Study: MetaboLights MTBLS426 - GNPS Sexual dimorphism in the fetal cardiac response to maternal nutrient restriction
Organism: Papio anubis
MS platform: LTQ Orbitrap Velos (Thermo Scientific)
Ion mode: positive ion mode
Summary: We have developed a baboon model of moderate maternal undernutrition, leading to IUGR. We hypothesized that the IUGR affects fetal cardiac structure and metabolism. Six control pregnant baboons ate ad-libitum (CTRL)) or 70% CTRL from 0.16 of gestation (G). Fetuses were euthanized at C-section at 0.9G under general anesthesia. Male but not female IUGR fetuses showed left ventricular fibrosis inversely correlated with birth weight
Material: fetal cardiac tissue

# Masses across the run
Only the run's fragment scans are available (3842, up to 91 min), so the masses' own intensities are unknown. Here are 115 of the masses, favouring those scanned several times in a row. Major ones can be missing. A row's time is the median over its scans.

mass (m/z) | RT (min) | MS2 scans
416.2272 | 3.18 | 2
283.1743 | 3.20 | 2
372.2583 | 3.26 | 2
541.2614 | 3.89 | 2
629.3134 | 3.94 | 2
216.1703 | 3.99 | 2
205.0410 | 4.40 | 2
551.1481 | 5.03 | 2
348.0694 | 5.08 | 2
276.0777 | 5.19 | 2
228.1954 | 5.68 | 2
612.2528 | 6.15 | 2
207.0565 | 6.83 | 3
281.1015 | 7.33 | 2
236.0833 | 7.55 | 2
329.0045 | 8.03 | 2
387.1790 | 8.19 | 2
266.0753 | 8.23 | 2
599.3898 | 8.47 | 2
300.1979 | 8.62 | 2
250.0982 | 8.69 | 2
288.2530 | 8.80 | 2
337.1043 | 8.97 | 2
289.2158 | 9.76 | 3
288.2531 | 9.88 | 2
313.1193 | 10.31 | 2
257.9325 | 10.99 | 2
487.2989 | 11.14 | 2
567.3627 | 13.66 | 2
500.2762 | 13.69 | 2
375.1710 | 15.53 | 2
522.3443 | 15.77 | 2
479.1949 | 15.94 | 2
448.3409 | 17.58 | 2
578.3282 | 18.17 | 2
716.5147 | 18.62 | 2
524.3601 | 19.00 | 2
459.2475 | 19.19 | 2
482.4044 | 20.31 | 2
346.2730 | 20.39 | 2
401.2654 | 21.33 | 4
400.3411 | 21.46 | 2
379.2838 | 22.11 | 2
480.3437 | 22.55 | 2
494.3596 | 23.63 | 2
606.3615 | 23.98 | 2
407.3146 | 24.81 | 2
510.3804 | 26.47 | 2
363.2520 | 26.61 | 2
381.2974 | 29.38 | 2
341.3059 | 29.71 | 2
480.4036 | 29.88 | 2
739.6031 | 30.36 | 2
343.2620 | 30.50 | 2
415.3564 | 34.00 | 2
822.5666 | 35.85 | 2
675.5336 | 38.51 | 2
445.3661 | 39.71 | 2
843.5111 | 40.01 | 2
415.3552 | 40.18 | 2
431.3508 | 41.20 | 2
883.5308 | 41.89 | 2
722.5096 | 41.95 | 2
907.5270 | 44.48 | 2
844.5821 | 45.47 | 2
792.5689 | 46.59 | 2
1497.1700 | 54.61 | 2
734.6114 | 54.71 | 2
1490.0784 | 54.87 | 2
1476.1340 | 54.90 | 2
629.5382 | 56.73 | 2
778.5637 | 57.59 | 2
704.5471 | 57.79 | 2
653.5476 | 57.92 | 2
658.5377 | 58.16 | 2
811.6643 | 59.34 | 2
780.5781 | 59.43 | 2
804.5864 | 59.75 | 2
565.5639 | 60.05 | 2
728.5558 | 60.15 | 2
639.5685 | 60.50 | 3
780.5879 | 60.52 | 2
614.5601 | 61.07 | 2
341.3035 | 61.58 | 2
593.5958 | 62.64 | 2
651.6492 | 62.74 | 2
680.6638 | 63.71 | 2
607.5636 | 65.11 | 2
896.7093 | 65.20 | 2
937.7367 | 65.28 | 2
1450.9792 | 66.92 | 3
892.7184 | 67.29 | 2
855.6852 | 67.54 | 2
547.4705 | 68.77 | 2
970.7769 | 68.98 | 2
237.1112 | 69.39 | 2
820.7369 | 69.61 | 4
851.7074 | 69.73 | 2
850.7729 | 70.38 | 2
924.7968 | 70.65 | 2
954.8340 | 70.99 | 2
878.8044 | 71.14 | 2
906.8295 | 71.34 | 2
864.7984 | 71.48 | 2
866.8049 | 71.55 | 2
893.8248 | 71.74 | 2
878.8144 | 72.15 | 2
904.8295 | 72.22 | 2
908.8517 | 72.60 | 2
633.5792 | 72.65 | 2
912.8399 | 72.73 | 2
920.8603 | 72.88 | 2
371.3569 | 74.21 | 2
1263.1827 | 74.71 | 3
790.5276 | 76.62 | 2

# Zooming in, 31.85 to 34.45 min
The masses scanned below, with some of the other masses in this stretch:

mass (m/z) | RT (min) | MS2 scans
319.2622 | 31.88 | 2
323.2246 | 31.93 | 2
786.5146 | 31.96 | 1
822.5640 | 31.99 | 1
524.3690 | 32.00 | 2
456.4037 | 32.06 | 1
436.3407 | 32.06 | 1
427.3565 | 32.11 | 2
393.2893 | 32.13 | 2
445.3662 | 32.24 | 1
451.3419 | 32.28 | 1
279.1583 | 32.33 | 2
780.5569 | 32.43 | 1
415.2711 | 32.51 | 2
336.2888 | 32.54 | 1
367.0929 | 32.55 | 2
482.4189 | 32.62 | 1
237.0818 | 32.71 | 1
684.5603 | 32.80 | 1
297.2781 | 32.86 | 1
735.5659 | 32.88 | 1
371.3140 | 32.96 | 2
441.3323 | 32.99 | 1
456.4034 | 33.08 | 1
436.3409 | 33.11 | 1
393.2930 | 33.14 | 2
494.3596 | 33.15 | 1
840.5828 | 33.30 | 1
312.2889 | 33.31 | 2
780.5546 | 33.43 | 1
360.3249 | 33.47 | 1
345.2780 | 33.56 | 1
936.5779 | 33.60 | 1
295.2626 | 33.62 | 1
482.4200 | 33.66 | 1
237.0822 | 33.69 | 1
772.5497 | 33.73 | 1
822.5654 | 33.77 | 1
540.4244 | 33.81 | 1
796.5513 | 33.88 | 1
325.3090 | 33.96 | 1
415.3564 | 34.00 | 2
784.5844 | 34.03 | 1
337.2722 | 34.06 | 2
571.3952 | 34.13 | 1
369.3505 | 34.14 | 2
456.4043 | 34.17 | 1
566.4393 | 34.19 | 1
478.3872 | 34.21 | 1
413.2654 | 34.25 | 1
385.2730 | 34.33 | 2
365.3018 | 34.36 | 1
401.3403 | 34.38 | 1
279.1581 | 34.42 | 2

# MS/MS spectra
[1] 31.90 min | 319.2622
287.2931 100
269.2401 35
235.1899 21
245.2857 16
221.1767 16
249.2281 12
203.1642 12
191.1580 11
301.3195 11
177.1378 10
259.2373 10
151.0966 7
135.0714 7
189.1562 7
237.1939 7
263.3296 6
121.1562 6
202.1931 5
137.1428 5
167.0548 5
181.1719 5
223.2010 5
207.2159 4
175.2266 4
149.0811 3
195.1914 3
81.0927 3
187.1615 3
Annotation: Ion formula C21H35O2+; adduct and structure open. A better scan would help confirm this. Much of the strong signal is not assigned to this ion.

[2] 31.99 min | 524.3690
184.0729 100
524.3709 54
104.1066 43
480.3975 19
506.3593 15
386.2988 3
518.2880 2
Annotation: Level 3: LPC 18:0 | C26H54NO7P | [M+H]+.

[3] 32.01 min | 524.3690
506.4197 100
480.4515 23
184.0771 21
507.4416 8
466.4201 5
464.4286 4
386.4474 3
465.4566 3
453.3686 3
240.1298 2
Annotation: Ion formula C26H55NO7P+; adduct and structure open. Much of the strong signal is not assigned to this ion.

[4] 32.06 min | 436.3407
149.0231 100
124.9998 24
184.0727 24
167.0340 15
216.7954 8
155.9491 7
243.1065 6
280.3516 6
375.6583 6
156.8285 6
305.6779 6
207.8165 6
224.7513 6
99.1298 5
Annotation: Ion formula probably C26H46NO4+. Confidence 0.77. Likely class: Benzene and substituted derivatives.
Possible structures for C26H42O4 [M+NH4]+ (probability): Dinonyl phthalate, CCCCCCCCCOC(=O)c1ccccc1C(=O)OCCCCCCCCC 10%; 2-octadecoxycarbonylbenzoic acid, CCCCCCCCCCCCCCCCCCOC(=O)c1ccccc1C(=O)O 6%; Octyl decyl phthalate, CCCCCCCCCCOC(=O)c1ccccc1C(=O)OCCCCCCCC 4%; bis(2-ethylheptyl) benzene-1,2-dicarboxylate, CCCCCC(CC)COC(=O)c1ccccc1C(=O)OCC(CC)CCCCC 4%; 2-(16-methylheptadecan-7-yloxycarbonyl)benzoic acid, CCCCCCC(CCCCCCCCC(C)C)OC(=O)c1ccccc1C(=O)O 4%; none of these 72%

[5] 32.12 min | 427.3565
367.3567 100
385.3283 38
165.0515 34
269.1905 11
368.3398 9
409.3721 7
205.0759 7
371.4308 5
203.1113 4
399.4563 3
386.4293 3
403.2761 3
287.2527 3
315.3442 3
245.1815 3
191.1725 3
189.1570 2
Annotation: Ion formula probably C29H47O2+.

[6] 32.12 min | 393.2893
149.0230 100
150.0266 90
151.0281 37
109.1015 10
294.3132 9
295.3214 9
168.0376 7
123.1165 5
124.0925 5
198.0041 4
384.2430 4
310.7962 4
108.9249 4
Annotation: By mass alone: 123.1165 C9H15+, 109.1015 C8H13+. No formula scored well. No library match.

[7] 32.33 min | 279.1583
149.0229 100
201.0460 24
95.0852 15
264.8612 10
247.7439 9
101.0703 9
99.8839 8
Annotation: Likely formula C16H22O4 ([M+H]+, ion C16H23O4+). Confidence 0.97. Likely class: Benzene and substituted derivatives.

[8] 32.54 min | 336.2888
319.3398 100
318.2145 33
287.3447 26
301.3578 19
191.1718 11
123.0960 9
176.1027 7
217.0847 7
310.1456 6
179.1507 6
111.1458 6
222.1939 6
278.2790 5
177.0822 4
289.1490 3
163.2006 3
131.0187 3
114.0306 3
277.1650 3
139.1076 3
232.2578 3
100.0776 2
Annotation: Ion formula probably C21H38NO2+. Much of the strong signal is not assigned to this ion.

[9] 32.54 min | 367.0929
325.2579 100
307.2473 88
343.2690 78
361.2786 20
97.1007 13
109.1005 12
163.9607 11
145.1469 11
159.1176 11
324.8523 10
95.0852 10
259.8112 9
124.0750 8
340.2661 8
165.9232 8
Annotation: By mass alone: 109.1005 C8H13+, 97.1007 C7H13+, 95.0852 C7H11+. No formula scored well. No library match.

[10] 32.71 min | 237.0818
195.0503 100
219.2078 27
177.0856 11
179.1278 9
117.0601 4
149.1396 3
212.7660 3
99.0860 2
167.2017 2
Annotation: Likely inorganic or metal-containing ion. A better scan would help confirm this. Confidence 0.90.

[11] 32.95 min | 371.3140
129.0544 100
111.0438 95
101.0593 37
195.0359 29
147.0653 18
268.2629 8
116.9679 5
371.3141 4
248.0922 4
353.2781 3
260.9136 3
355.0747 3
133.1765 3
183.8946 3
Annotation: [M+H]+ of C22H42O4, probably Di(2-ethylhexyl) adipate, CCCCC(CC)COC(=O)CCCCC(=O)OCC(CC)CCCC. Confidence 0.76. Likely class: Fatty Acyls.
Possible structures for C22H42O4 [M+H]+ (probability): Di(2-ethylhexyl) adipate, CCCCC(CC)COC(=O)CCCCC(=O)OCC(CC)CCCC 76%; Dioctyl adipate, CCCCCCCCOC(=O)CCCCC(=O)OCCCCCCCC 5%; none of these 19%

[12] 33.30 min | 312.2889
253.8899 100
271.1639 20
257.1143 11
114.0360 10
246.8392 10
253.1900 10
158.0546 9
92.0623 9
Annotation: Ion formula probably C19H38NO2+.

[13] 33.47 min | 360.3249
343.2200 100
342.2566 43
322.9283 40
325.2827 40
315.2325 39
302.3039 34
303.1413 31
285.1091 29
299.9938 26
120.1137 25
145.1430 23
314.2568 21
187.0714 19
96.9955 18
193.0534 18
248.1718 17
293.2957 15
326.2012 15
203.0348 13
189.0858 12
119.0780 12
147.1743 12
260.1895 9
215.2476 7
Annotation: Ion formula C24H42NO+; adduct and structure open. A better scan would help confirm this. Much of the strong signal is not assigned to this ion.

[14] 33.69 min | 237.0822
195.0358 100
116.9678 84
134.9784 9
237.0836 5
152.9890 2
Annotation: Likely inorganic or metal-containing ion. Confidence 0.93.

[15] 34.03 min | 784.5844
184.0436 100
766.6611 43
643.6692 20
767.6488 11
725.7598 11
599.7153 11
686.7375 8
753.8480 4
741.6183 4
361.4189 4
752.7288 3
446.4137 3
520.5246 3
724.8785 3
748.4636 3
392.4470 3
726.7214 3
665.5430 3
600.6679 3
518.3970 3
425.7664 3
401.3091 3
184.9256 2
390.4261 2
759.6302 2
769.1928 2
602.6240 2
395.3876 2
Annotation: Ion formula probably C44H83NO8P+. Confidence 0.56.

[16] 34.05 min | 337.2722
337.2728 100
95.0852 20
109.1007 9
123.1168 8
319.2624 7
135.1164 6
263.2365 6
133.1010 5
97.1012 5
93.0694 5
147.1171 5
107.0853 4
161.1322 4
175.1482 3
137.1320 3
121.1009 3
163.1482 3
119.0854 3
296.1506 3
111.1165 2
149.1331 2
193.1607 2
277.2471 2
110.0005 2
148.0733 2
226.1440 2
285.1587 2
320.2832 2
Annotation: Neutral losses: H2O to 319.2624. Tentatively the lipid MG 18:2 (C21H38O4, [M+H-H2O]+). Confidence 0.69.

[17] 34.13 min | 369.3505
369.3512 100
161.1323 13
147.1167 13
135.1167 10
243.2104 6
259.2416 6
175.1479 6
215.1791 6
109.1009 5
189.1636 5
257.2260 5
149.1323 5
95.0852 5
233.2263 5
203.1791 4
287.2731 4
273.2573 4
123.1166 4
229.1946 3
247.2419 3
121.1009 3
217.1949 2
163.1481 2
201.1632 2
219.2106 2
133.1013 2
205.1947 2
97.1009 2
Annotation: Ion formula C27H45+; adduct and structure open. Confidence 1.00. Likely class: Steroids and steroid derivatives.

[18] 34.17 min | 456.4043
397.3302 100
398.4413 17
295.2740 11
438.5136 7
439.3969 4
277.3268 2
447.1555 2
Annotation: Neutral losses: C3H9N to 397.3302. Ion formula probably C27H54NO4+. Confidence 0.77. Likely class: Fatty Acyls.

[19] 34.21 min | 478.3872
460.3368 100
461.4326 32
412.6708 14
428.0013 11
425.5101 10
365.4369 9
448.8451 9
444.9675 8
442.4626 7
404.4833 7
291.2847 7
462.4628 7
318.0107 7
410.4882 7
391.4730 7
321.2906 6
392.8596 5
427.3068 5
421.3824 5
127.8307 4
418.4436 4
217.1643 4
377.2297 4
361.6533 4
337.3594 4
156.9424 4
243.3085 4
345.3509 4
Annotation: Ion formula probably C27H53NNaO4+. Another ion of the same compound would help confirm this. Much of the strong signal is not assigned to this ion.

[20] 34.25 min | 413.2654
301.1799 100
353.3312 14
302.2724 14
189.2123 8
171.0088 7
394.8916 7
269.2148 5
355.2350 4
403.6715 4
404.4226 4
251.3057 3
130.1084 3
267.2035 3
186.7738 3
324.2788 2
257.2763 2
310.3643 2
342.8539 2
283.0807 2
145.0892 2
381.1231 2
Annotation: Ion formula probably C24H38NaO4+. Confidence 0.66. Likely class: Phenol esters.

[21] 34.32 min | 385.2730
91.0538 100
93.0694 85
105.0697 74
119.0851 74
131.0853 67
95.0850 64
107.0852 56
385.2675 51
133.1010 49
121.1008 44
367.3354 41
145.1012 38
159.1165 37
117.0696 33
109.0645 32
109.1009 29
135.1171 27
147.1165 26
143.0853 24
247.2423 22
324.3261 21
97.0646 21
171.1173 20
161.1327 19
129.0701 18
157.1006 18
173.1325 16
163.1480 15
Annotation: Ion formula C25H37O3+; adduct and structure open. Confidence 1.00.

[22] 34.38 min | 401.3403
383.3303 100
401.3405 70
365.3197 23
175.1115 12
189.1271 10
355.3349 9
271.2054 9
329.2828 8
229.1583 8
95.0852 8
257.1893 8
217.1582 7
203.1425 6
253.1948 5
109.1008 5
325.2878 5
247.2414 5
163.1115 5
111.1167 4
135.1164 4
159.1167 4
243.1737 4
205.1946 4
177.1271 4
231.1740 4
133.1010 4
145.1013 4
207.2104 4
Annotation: Ion formula C27H45O2+; adduct and structure open. Confidence 1.00. Likely class: Steroids and steroid derivatives.

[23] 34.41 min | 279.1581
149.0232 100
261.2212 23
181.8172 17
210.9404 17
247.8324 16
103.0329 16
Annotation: Likely formula C16H22O4 ([M+H]+, ion C16H23O4+). Confidence 0.88. Likely class: Benzene and substituted derivatives.
Possible structures for C16H22O4 [M+H]+ (probability): Octyl hydrogen phthalate, CCCCCCCCOC(=O)c1ccccc1C(=O)O 25%; Diisobutyl phthalate, CC(C)COC(=O)c1ccccc1C(=O)OCC(C)C 5%; Dibutyl phthalate, CCCCOC(=O)c1ccccc1C(=O)OCCCC 4%; none of these 66%

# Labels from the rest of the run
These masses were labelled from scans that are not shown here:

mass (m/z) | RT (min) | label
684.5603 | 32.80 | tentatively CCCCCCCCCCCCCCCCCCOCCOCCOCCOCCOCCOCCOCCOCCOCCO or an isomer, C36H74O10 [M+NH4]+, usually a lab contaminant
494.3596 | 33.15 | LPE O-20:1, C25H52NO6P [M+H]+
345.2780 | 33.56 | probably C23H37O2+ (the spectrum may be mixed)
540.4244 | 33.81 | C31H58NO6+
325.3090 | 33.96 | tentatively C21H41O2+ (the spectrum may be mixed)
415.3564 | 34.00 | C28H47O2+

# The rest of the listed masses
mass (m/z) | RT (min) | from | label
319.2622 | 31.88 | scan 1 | probably C21H35O2+ (the spectrum may be mixed)
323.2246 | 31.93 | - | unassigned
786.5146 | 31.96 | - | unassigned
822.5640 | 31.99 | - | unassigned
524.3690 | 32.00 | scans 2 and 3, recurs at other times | LPC 18:0, C26H54NO7P [M+H]+ (perhaps background, or a peak's tail)
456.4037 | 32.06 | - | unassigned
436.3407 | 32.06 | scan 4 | tentatively C26H46NO4+
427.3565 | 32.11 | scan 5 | tentatively C29H47O2+
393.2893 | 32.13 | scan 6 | unassigned
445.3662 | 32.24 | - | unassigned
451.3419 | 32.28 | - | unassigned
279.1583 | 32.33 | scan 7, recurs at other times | probably C16H22O4 [M+H]+ (perhaps background, or a peak's tail)
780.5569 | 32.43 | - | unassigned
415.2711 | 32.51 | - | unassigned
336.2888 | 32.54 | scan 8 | tentatively C21H38NO2+ (the spectrum may be mixed)
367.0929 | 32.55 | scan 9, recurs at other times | unassigned (perhaps background, or a peak's tail)
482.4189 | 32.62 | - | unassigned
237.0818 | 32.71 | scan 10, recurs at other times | probably an inorganic or metal-containing ion (perhaps background, or a peak's tail)
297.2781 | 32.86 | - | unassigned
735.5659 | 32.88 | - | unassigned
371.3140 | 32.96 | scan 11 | likely Di(2-ethylhexyl) adipate, C22H42O4 [M+H]+, usually a lab contaminant
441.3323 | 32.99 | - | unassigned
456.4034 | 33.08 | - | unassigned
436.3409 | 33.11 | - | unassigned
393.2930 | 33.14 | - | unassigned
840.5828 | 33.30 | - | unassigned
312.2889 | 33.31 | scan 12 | tentatively C19H38NO2+
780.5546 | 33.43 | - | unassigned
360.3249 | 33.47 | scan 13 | probably C24H42NO+ (the spectrum may be mixed)
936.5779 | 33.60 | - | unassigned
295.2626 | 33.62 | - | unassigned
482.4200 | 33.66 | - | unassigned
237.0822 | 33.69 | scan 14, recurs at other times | probably an inorganic or metal-containing ion (perhaps background, or a peak's tail)
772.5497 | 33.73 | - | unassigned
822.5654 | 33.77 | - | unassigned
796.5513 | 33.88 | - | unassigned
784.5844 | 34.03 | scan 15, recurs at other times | tentatively C44H83NO8P+ (perhaps background, or a peak's tail)
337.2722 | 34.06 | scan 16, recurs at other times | tentatively MG 18:2, C21H38O4 [M+H-H2O]+ (perhaps background, or a peak's tail)
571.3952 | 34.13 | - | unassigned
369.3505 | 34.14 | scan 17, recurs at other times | C27H45+ (perhaps background, or a peak's tail)
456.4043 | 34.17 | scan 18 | tentatively C27H54NO4+
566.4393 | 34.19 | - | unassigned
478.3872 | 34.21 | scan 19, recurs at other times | tentatively C27H53NNaO4+ (the spectrum may be mixed) (perhaps background, or a peak's tail)
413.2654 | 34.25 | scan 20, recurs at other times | tentatively C24H38NaO4+ (perhaps background, or a peak's tail)
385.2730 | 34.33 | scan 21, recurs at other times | C25H37O3+ (perhaps background, or a peak's tail)
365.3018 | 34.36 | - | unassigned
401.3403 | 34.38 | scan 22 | C27H45O2+
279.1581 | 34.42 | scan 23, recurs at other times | probably C16H22O4 [M+H]+ (perhaps background, or a peak's tail)